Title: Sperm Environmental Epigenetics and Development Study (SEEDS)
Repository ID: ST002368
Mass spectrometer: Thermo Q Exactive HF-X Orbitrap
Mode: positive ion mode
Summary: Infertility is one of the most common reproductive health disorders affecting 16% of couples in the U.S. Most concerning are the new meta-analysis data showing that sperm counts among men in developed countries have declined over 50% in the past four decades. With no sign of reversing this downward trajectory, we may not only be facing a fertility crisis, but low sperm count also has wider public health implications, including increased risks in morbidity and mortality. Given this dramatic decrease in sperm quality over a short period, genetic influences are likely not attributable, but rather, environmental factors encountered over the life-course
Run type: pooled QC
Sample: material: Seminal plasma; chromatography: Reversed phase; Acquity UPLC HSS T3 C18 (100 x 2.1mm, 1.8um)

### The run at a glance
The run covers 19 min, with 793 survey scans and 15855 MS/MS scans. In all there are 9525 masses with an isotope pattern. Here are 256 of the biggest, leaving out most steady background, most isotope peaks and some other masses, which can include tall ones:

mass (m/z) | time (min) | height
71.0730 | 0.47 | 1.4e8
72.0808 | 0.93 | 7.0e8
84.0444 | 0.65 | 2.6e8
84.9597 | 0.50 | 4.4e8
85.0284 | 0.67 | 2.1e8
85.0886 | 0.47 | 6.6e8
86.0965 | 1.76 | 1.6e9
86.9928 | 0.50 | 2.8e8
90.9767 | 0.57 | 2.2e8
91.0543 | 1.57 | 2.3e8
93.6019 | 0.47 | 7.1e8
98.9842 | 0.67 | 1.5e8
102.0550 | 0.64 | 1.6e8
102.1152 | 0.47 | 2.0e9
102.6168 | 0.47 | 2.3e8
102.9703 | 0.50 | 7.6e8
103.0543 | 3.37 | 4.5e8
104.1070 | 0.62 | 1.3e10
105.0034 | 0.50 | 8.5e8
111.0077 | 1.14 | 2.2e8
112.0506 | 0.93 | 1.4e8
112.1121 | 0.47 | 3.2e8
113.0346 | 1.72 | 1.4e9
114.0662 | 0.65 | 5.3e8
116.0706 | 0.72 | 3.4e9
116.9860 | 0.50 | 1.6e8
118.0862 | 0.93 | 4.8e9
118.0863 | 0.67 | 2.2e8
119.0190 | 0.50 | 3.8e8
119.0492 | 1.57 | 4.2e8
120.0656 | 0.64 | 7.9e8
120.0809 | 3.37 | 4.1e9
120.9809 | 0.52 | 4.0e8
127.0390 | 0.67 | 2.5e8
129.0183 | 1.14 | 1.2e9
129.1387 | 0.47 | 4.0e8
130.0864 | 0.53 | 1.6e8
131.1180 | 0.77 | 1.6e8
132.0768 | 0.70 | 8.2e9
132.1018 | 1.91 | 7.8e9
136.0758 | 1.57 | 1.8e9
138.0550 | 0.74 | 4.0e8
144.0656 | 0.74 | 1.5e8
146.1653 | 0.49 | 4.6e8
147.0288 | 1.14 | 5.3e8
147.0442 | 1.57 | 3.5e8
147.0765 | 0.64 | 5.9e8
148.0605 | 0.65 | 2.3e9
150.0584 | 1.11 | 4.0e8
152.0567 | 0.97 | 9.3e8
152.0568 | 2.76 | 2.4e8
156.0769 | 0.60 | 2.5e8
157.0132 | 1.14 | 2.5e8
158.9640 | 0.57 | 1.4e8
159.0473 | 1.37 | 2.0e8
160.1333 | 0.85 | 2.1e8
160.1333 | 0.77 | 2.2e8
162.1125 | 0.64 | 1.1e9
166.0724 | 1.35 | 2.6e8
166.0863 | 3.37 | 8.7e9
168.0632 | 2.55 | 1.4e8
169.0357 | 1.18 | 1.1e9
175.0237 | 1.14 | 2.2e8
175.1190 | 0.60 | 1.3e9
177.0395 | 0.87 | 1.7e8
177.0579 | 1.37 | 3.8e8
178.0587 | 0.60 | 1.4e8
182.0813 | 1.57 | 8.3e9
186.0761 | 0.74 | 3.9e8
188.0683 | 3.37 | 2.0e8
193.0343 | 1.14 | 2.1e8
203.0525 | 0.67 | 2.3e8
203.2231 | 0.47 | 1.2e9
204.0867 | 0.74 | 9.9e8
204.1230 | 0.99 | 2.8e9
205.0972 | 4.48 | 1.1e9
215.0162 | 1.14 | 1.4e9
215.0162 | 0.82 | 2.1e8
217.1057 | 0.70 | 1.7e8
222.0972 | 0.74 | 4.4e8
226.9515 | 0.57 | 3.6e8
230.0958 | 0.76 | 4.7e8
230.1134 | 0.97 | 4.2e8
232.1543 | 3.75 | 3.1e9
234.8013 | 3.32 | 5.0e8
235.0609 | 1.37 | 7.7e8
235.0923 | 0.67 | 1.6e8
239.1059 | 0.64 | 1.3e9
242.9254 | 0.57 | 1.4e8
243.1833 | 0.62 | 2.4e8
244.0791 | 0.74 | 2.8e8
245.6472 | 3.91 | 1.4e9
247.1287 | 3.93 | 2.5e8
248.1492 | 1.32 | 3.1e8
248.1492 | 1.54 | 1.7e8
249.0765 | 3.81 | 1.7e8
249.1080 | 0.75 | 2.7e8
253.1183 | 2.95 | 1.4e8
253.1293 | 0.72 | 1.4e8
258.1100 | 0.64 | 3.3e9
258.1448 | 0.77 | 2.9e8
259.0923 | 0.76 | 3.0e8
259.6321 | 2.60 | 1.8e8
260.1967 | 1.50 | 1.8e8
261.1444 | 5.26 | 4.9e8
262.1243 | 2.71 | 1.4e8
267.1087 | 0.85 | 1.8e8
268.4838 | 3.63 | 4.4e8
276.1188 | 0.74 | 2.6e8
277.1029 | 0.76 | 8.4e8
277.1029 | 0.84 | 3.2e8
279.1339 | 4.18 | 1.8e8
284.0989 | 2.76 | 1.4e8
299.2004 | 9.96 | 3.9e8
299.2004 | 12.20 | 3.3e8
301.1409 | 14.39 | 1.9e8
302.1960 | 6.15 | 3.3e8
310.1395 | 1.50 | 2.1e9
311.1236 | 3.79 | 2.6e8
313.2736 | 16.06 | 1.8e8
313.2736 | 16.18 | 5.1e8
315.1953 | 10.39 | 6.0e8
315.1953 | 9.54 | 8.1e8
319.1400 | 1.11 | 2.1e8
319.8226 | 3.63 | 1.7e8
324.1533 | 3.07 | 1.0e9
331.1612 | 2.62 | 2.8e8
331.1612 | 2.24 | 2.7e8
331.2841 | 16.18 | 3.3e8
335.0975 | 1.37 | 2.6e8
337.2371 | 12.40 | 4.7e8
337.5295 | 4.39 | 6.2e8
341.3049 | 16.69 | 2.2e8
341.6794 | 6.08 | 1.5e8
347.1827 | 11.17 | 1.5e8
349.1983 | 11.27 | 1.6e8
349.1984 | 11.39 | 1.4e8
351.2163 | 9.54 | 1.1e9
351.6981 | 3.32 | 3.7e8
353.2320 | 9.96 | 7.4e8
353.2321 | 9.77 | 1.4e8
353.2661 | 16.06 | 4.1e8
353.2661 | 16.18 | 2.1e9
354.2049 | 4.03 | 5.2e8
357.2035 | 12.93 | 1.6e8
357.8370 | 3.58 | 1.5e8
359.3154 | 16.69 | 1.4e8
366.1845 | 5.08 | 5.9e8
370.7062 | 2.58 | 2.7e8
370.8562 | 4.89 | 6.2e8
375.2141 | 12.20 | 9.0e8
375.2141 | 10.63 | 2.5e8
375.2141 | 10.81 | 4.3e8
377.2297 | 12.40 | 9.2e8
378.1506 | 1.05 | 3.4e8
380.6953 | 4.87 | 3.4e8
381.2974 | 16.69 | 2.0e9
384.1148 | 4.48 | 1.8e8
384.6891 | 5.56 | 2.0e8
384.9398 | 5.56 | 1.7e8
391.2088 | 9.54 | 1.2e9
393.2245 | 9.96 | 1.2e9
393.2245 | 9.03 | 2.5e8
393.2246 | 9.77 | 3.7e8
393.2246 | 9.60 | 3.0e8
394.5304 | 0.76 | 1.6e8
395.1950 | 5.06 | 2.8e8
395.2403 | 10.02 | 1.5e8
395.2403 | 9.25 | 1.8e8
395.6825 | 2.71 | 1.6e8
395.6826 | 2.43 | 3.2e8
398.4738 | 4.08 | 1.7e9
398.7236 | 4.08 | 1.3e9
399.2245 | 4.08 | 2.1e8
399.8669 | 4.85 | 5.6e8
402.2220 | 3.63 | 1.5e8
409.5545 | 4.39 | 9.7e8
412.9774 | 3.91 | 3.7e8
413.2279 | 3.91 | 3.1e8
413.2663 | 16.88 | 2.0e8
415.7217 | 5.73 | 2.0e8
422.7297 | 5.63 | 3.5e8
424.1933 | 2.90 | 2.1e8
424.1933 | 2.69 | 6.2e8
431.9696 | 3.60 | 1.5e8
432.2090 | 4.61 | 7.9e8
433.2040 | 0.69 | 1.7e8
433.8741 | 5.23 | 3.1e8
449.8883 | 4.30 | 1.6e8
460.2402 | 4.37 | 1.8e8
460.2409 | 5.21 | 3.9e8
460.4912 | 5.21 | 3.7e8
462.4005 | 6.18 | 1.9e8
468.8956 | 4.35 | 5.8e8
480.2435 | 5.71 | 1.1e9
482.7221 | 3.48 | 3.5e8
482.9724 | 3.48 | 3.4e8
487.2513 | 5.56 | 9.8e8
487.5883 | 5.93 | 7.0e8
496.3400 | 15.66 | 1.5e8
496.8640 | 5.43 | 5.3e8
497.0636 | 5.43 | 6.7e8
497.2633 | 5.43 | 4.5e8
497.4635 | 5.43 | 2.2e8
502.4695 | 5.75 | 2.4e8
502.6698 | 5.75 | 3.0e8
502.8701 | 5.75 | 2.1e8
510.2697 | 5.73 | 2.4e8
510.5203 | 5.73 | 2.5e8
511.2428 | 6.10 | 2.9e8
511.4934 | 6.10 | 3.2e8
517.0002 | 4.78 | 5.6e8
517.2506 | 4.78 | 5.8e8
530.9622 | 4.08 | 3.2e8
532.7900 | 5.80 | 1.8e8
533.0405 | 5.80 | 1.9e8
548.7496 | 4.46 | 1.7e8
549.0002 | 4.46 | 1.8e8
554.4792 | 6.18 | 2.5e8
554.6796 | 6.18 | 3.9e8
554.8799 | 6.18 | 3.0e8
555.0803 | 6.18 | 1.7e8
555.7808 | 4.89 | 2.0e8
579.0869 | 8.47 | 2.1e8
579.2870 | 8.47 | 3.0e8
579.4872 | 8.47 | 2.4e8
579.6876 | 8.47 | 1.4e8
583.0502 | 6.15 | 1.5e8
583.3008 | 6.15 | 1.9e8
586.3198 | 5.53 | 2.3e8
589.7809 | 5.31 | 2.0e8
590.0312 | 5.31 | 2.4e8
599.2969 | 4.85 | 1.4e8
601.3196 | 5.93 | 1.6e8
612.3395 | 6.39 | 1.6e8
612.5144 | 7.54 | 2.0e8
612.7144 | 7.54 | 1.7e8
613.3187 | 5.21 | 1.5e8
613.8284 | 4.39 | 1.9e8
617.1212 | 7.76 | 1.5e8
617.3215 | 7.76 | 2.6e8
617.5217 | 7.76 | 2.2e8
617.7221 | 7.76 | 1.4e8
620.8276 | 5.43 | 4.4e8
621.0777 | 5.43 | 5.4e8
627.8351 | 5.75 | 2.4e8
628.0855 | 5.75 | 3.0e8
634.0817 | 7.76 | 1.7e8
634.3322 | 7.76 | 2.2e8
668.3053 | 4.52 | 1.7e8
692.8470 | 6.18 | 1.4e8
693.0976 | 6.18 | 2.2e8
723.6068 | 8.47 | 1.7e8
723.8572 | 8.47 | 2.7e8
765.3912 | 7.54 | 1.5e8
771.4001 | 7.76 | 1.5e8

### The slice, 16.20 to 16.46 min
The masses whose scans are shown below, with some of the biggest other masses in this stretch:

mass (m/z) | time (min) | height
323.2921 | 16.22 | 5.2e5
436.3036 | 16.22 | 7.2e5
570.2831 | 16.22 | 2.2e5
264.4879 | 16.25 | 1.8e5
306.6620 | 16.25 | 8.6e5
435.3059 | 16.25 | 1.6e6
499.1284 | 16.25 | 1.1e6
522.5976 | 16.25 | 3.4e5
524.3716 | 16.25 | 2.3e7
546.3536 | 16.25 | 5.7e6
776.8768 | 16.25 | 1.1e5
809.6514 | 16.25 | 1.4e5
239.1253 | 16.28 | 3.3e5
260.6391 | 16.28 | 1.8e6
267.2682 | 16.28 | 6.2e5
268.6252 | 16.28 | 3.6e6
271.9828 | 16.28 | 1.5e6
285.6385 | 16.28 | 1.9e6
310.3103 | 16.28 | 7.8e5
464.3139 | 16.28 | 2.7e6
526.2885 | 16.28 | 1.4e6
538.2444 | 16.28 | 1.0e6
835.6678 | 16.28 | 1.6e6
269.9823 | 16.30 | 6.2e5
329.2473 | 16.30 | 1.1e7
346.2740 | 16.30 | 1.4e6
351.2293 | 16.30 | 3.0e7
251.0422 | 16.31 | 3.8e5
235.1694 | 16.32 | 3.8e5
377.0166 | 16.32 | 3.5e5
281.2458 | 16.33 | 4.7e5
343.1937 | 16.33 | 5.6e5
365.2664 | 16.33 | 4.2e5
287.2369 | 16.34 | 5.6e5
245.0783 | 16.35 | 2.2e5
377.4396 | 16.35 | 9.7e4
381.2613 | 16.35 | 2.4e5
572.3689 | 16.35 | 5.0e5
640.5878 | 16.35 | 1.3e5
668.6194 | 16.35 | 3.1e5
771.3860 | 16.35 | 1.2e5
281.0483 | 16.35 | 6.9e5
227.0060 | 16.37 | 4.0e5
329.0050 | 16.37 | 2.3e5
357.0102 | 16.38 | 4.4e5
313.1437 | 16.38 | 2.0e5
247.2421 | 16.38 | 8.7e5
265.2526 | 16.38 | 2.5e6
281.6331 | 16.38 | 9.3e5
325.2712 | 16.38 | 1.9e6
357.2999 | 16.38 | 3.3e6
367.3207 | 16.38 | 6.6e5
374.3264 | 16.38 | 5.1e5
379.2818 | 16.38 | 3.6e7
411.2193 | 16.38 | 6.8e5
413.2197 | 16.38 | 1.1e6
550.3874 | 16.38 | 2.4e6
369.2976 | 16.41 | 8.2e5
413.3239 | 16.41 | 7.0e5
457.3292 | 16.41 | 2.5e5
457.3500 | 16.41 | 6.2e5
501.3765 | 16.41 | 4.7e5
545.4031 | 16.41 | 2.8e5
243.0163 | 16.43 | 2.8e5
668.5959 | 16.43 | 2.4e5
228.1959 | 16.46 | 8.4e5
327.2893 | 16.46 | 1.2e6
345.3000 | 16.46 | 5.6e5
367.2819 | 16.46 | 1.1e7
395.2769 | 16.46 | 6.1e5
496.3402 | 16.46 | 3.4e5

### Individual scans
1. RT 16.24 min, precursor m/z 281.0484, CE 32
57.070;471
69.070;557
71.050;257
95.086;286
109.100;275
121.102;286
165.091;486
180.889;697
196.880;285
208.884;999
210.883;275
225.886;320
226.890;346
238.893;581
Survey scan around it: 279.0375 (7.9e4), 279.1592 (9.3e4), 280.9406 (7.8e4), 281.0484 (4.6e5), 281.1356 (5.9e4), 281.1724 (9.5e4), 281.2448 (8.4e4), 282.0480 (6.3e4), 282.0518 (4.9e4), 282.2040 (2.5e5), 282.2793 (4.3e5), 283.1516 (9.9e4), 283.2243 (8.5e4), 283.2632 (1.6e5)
Likely inorganic or metal-containing ion. A better scan would help confirm this. Confidence 0.78.

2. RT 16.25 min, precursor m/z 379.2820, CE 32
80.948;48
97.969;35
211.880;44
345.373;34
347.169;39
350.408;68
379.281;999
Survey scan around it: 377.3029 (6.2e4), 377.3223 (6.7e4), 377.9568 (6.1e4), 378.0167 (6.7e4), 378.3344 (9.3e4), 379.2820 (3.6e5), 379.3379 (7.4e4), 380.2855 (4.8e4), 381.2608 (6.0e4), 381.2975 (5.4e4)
Ion formula C21H40NaO4+; adduct and structure open. This ion alone may not settle the call.

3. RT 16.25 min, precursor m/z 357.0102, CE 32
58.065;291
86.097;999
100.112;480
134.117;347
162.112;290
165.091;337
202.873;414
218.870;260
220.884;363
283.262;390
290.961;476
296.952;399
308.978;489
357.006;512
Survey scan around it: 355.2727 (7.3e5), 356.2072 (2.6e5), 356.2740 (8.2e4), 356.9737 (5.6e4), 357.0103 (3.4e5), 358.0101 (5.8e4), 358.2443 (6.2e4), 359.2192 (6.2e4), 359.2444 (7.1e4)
Likely inorganic or metal-containing ion. Confidence 0.80.

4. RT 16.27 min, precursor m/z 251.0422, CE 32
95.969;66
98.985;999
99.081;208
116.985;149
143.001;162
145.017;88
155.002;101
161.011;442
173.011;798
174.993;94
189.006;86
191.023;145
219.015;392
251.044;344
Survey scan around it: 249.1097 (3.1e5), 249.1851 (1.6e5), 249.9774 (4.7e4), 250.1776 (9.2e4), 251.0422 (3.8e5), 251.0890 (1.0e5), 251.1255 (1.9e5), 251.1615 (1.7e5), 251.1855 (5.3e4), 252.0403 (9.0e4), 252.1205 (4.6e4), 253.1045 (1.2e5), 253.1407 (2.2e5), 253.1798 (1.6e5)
Likely metal adduct ion. Confidence 0.53. The spectrum may be mixed.

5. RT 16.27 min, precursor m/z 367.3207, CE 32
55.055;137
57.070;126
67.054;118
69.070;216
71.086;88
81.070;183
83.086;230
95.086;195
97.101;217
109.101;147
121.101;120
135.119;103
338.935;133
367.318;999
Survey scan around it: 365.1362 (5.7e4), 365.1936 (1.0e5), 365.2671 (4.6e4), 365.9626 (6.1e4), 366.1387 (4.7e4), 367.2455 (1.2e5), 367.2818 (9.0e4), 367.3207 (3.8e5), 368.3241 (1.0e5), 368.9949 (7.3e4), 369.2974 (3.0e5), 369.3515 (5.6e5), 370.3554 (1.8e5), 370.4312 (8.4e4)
Candidate ion formulas, none certain: C23H43O3+, score 0.86. If C23H43O3+: fragments: 121.101 C9H13+, 109.101 C8H13+, 97.101 C7H13+, 95.086 C7H11+, 83.086 C6H11+, 81.070 C6H9+, 71.086 C5H11+, 69.070 C5H9+, 67.054 C5H7+, 57.070 C4H9+, 55.055 C4H7+.

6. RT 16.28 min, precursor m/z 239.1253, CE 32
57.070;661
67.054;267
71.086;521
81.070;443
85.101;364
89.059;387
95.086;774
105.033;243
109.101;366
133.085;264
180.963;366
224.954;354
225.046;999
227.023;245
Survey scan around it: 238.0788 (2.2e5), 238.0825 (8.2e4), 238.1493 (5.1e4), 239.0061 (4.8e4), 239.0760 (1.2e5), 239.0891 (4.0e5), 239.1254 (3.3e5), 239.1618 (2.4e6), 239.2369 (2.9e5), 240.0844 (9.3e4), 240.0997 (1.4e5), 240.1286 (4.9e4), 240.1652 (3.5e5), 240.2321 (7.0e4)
Ion formula probably C11H20NaO4+. Confidence 0.65. The spectrum may be mixed.
Annotated peaks:
  57.070 C4H9+
  67.054 C5H7+
  71.086 C5H11+
  81.070 C6H9+
  85.101 C6H13+
  89.059 C4H9O2+
  95.086 C7H11+
  105.033 C7H5O+
  109.101 C8H13+
  133.085 C6H13O3+

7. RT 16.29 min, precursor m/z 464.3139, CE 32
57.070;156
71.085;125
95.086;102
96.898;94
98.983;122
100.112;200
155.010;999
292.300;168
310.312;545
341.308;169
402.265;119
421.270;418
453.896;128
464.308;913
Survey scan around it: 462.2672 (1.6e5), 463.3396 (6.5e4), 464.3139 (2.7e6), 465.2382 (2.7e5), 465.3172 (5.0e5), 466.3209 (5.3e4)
Candidate ion formulas, none certain: C23H47NO6P+, score 0.85. The first would be C23H46NO6P as [M+H]+. If C23H47NO6P+: assigned ions: 421.270 C21H42O6P+, 310.312 C20H40NO+, 292.300 C20H38N+, 155.010 C3H8O5P+, 100.112 C6H14N+, 98.983 H4O4P+, 95.086 C7H11+, 71.085 C5H11+, 57.070 C4H9+.

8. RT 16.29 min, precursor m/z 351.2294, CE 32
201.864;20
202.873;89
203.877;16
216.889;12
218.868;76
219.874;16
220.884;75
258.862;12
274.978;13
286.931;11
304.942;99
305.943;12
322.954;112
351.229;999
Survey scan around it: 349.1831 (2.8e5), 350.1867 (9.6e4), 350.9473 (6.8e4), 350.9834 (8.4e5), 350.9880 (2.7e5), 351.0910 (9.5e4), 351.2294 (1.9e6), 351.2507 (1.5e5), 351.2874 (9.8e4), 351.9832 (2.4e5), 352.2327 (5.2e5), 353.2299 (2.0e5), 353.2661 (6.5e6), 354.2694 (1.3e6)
Ion formula C22H32NaO2+; adduct and structure open. This ion alone may not settle the call.

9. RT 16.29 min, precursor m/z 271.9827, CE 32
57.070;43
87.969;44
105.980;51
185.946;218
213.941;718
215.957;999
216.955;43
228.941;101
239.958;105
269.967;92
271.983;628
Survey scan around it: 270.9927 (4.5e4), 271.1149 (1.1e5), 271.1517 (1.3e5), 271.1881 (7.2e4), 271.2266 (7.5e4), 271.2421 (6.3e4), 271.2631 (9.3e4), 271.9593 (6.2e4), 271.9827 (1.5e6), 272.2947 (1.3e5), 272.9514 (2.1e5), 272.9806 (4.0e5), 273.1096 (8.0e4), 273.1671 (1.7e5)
Likely inorganic or metal-containing ion. Confidence 0.80.

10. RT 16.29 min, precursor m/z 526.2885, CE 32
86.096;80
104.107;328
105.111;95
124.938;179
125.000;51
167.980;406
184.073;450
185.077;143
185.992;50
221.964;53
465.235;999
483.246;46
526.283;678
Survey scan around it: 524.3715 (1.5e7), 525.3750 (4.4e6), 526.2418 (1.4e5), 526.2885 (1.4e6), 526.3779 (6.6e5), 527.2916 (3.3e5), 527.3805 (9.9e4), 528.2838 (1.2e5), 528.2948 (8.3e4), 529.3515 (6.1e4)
Small ions: 104.107 C5H14NO+, 86.096 C5H12N+. Commonly read as 104.107 (choline), though other structures fit.

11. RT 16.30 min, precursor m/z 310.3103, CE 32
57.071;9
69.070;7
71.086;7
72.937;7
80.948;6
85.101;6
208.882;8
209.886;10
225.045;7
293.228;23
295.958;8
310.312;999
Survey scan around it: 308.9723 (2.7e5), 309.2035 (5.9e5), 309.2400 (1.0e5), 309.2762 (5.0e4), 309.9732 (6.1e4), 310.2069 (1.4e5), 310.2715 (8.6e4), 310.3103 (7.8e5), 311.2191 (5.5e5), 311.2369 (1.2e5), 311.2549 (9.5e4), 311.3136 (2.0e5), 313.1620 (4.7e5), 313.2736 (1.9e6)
Ion formula C20H40NO+; adduct and structure open. A better scan would help confirm this.

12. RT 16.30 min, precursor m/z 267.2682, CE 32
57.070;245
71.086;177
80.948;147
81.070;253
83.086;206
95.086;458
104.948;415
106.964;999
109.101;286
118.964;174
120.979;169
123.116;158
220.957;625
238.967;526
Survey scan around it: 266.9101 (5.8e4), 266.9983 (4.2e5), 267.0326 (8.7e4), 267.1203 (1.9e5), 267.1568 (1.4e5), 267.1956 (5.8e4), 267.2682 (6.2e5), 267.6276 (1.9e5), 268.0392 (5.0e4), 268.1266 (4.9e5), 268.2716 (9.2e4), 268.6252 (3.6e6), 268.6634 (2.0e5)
Ion formula probably C18H35O+. Some main peaks are unassigned, so the spectrum may be mixed. The spectrum may be mixed.

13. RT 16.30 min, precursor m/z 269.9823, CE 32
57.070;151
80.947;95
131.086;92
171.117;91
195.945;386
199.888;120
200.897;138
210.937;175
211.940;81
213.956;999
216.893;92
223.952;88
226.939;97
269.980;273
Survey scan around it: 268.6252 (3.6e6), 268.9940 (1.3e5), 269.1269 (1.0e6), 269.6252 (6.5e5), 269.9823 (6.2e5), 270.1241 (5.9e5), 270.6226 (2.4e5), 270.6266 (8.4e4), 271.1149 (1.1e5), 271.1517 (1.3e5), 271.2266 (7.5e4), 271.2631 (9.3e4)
Likely inorganic or metal-containing ion. Confidence 0.80. The spectrum may be mixed.

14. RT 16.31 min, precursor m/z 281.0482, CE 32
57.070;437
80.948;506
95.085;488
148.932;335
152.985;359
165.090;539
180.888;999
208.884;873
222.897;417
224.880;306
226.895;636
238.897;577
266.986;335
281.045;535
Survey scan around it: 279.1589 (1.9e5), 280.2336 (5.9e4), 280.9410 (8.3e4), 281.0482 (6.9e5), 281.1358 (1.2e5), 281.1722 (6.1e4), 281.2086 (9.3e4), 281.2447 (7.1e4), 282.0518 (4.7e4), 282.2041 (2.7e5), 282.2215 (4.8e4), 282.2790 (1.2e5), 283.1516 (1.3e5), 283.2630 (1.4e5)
Likely inorganic or metal-containing ion. Confidence 0.80.

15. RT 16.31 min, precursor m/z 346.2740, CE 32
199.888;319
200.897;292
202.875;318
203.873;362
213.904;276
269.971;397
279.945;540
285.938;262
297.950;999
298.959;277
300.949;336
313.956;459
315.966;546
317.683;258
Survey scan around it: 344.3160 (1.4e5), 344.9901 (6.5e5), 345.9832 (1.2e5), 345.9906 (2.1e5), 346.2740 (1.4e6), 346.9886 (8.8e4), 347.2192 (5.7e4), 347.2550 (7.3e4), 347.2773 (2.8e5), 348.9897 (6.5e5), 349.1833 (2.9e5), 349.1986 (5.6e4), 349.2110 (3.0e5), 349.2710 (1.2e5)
Appears at about the same time as scan 8, and together they fit one molecule, C22H32O2, as [M+Na]+ there and [M+NH4]+ here. That would make the ion C22H36NO2+.

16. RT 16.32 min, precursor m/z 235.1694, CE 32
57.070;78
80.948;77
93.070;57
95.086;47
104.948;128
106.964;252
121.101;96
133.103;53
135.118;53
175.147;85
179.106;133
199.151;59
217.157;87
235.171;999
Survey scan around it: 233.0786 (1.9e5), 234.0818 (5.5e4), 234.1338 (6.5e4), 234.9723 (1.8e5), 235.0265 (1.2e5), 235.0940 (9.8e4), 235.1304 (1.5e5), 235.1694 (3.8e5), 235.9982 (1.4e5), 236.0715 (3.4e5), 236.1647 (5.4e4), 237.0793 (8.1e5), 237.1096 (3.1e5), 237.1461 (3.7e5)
Neutral losses: C4H8 to 179.106, C2H4O2 to 175.147. Small ions: 121.101 C9H13+, 95.086 C7H11+, 93.070 C7H9+, 57.070 C4H9+. The spectrum may be mixed.

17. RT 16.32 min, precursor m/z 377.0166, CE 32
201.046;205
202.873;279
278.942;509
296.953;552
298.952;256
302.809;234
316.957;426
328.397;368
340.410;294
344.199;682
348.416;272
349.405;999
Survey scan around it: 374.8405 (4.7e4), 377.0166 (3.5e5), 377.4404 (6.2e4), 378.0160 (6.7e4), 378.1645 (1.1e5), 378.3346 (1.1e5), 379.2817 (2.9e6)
Likely inorganic or metal-containing ion. A better scan would help confirm this. Confidence 0.78.

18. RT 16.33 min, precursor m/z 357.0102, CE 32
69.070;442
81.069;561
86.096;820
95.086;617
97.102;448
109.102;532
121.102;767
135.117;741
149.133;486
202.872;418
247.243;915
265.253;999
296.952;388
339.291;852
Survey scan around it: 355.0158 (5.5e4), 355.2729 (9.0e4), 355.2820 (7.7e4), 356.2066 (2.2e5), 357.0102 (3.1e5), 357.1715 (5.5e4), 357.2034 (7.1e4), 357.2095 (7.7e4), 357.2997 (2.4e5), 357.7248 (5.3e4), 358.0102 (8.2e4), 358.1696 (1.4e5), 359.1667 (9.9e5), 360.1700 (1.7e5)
Likely inorganic or metal-containing ion. A better scan would help confirm this. Confidence 0.78. The spectrum may be mixed.

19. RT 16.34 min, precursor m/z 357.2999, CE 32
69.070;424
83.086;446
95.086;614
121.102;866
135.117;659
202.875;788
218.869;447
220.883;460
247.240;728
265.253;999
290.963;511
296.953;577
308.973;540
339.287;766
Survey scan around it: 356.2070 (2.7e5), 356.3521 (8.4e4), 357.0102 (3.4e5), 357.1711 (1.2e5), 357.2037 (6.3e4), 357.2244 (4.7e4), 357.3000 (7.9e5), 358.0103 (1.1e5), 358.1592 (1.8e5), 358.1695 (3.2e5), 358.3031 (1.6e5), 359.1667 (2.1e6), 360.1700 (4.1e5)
Elutes with scan 2, and together they fit one molecule, C21H40O4, as [M+Na]+ there and [M+H]+ here. From this scan alone: Small ions: 135.117 C10H15+, 121.102 C9H13+, 95.086 C7H11+, 83.086 C6H11+, 69.070 C5H9+.

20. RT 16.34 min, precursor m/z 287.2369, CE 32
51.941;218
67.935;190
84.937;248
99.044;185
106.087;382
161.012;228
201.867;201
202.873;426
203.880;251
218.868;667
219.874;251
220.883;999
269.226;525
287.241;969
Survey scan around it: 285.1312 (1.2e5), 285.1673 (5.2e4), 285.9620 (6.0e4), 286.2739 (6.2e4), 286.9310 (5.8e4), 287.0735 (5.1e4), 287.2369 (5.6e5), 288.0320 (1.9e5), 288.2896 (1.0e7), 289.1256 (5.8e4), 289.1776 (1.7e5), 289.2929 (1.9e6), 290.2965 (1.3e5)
Neutral losses: H2O to 269.226.

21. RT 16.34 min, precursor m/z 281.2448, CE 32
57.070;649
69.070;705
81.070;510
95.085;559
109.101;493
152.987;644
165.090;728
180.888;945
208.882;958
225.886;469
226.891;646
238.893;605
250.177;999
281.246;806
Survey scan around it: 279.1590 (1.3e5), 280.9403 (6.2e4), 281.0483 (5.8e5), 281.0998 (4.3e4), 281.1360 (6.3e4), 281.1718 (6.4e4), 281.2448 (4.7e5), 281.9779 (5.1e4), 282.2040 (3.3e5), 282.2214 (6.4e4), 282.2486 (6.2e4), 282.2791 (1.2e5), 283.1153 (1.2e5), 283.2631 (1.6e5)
Ion formula probably C18H33O2+. The spectrum may be mixed.

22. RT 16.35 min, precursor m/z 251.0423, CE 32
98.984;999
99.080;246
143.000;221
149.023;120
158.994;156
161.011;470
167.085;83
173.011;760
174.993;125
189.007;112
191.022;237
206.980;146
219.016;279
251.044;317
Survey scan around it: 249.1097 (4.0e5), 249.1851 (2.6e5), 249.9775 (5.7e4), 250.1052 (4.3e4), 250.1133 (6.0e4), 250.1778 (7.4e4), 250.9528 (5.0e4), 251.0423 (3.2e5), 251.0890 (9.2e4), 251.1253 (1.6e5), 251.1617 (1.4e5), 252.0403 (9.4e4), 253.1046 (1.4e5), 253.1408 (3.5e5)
Likely metal adduct ion. Confidence 0.53. The spectrum may be mixed.

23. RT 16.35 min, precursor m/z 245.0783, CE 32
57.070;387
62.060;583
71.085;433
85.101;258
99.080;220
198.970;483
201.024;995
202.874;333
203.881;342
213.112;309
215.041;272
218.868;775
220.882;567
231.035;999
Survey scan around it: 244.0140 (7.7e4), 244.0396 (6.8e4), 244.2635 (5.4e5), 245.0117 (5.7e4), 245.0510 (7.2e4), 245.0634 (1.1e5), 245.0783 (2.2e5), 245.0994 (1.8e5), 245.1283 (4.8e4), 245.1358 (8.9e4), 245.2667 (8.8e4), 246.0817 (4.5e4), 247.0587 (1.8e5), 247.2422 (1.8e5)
Small ions: 85.101 C6H13+, 71.085 C5H11+, 62.060 C2H8NO+, 57.070 C4H9+. The spectrum may be mixed.

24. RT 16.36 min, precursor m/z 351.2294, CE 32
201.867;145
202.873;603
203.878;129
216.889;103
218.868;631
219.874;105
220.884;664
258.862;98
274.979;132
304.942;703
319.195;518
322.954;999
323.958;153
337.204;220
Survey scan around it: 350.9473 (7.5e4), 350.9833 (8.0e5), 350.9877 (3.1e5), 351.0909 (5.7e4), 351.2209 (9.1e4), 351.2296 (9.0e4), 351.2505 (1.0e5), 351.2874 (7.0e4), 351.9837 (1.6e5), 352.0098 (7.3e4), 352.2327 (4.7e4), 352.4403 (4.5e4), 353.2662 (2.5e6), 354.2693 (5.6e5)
Ion formula probably C22H32NaO2+. This ion alone may not settle the call. Some main peaks are unassigned, so the spectrum may be mixed. The spectrum may be mixed.

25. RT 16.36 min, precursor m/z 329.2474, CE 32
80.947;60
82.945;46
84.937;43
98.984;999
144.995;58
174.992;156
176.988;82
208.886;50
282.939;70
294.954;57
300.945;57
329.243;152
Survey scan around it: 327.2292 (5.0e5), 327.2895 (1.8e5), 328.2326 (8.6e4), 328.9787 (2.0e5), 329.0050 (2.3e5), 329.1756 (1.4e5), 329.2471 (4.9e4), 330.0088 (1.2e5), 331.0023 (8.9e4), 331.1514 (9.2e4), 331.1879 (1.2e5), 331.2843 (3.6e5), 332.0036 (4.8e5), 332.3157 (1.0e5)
Appears at about the same time as scan 8, and the two masses fit one molecule, C22H32O2, as [M+Na]+ there and [M+H]+ here. That would make the ion C22H33O2+.

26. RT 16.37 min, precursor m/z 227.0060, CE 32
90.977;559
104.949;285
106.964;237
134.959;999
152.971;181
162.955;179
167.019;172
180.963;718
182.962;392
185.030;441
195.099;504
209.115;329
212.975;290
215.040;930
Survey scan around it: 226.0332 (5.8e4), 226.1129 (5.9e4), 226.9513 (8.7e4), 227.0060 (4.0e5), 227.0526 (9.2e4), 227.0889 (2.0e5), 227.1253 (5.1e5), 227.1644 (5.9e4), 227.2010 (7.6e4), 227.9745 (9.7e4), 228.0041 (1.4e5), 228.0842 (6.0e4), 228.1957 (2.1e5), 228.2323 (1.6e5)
Probably not a sample metabolite as such: nickel adduct ion, NiC6H12NO3Na+. Confidence 0.52. The spectrum may be mixed.

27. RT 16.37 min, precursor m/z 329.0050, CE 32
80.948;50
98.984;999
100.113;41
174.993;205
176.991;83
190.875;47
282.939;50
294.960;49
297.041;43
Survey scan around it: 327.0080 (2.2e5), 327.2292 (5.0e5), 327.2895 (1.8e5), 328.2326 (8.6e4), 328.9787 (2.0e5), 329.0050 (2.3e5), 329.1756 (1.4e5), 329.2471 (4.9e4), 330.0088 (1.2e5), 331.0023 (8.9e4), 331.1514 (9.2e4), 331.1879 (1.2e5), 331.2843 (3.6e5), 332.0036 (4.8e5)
Likely inorganic or metal-containing ion. A better scan would help confirm this. Confidence 0.78. The spectrum may be mixed.

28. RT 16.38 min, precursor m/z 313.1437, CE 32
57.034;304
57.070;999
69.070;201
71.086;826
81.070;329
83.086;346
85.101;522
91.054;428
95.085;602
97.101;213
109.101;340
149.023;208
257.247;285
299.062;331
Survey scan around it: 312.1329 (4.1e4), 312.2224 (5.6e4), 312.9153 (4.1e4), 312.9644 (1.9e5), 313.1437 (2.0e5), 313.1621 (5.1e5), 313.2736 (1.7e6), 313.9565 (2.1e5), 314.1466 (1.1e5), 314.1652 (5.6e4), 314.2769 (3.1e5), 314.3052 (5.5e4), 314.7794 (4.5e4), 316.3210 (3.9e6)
Small ions: 109.101 C8H13+, 97.101 C7H13+, 95.085 C7H11+, 91.054 C7H7+, 85.101 C6H13+, 83.086 C6H11+, 81.070 C6H9+, 71.086 C5H11+, 69.070 C5H9+, 57.070 C4H9+, 57.034 C3H5O+. Commonly read as 91.054 (benzyl or tropylium), though other structures fit. The spectrum may be mixed.

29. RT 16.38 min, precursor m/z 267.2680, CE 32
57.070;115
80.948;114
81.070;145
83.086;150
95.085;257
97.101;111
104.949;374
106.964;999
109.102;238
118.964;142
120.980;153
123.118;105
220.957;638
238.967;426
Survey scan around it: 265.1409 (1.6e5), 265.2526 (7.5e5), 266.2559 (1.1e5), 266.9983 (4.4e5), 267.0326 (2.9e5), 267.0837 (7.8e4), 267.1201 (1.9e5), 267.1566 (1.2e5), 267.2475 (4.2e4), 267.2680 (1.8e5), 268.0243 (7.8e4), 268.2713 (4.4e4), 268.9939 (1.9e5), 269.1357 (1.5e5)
Ion formula probably C18H35O+. Some main peaks are unassigned, so the spectrum may be mixed. The spectrum may be mixed.

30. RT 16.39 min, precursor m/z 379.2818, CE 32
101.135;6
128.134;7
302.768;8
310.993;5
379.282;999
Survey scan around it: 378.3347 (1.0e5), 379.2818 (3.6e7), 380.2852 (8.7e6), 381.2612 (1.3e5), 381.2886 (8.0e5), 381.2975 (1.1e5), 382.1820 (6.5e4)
Ion formula C21H40NaO4+; adduct and structure open. This ion alone may not settle the call.

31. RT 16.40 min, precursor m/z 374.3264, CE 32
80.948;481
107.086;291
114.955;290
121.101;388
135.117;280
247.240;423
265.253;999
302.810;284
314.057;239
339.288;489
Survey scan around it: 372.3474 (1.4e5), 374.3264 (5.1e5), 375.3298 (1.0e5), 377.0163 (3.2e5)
Comes out with scan 2, and the two masses fit one molecule, C21H40O4, as [M+Na]+ there and [M+NH4]+ here. The ion is then C21H44NO4+.

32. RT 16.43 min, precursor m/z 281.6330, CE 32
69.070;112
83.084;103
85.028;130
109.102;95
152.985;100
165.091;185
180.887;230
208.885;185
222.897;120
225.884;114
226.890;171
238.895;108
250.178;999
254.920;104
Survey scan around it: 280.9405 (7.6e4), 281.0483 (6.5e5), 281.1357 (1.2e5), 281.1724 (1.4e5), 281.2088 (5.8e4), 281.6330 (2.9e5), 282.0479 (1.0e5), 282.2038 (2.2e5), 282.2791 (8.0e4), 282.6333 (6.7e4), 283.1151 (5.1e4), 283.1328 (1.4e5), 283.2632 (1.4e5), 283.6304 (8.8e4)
Small ions: 69.070 C5H9+. The spectrum may be mixed.

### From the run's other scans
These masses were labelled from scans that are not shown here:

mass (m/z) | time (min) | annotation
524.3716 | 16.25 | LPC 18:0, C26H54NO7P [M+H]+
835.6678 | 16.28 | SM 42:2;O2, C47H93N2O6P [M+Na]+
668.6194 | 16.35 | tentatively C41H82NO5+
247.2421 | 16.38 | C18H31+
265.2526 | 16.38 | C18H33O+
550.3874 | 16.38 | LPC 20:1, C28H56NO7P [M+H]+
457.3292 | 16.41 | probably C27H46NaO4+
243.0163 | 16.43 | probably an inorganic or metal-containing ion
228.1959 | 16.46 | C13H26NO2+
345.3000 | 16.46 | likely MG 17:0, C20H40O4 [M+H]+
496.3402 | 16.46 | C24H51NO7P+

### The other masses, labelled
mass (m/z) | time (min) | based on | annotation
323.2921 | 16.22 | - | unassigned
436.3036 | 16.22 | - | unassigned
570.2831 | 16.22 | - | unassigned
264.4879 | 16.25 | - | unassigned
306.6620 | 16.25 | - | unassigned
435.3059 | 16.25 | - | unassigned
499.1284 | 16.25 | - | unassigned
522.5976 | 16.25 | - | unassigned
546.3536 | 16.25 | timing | probably [M+Na]+ of the molecule that gives 524.3716 (LPC 18:0)
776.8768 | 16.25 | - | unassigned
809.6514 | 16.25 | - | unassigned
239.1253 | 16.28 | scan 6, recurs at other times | tentatively C11H20NaO4+ (the spectrum may be mixed) (perhaps background, or a peak's tail)
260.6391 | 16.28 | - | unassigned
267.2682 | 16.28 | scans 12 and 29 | tentatively C18H35O+ (the spectrum may be mixed)
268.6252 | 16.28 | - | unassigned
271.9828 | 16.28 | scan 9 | probably an inorganic or metal-containing ion
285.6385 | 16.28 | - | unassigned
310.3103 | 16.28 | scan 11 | probably C20H40NO+
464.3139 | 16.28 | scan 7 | unassigned
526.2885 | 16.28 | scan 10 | unassigned
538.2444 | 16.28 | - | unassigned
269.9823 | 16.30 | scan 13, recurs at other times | probably an inorganic or metal-containing ion (perhaps background, or a peak's tail)
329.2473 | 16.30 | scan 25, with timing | probably [M+H]+ of the molecule that gives 351.2293 (C22H32O2)
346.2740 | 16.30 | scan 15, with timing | probably [M+NH4]+ of the molecule that gives 351.2293 (C22H32O2)
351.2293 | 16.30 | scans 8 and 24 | probably C22H32NaO2+, which with 329.2473 and 346.2740 fits [M+Na]+ of C22H32O2
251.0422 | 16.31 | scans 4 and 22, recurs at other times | probably a metal adduct ion (perhaps background, or a peak's tail)
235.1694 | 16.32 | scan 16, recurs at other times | unassigned (perhaps background, or a peak's tail)
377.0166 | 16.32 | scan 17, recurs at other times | probably an inorganic or metal-containing ion (perhaps background, or a peak's tail)
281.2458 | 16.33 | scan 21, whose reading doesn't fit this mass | unassigned
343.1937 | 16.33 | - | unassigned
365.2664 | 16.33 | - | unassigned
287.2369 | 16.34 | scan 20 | unassigned
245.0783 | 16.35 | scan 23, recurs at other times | unassigned (perhaps background, or a peak's tail)
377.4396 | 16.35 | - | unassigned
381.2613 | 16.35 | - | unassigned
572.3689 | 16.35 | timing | probably [M+Na]+ of the molecule that gives 550.3874 (LPC 20:1)
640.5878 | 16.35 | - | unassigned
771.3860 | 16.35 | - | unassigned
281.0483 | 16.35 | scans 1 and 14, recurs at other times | probably an inorganic or metal-containing ion (perhaps background, or a peak's tail)
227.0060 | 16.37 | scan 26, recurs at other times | probably a nickel adduct ion (perhaps background, or a peak's tail)
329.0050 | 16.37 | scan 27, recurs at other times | probably an inorganic or metal-containing ion (perhaps background, or a peak's tail)
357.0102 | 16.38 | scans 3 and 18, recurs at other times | probably an inorganic or metal-containing ion (perhaps background, or a peak's tail)
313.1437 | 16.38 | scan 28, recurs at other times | unassigned (perhaps background, or a peak's tail)
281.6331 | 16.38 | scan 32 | unassigned
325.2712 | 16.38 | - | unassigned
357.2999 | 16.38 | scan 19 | unassigned
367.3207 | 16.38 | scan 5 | unassigned
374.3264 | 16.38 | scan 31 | probably C21H40O4 [M+NH4]+
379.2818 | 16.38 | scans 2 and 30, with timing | probably [M+Na]+ of the molecule that gives 374.3264 (C21H40O4)
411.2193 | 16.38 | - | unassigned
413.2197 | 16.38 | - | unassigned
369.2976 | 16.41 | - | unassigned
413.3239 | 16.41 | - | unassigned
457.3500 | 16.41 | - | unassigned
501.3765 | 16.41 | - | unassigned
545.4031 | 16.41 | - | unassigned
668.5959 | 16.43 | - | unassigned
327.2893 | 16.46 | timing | probably [M+H-H2O]+ of the molecule that gives 345.3000 (likely MG 17:0)
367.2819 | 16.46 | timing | probably [M+Na]+ of the molecule that gives 345.3000 (likely MG 17:0)
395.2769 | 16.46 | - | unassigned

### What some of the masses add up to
- At 16.25 min, 2 masses probably come from one molecule, LPC 18:0 (C26H54NO7P): 524.3716 [M+H]+ and 546.3536 [M+Na]+.
- At 16.30 min, 3 masses probably come from one molecule, C22H32O2: 351.2293 [M+Na]+, 329.2473 [M+H]+ and 346.2740 [M+NH4]+.
- At 16.38 min, 2 masses probably come from one molecule, LPC 20:1 (C28H56NO7P): 550.3874 [M+H]+ and 572.3689 [M+Na]+.
- At 16.38 min, 2 masses probably come from one molecule, C21H40O4: 374.3264 [M+NH4]+ and 379.2818 [M+Na]+.
- At 16.46 min, 3 masses probably come from one molecule, likely MG 17:0 (C20H40O4): 345.3000 [M+H]+, 367.2819 [M+Na]+ and 327.2893 [M+H-H2O]+.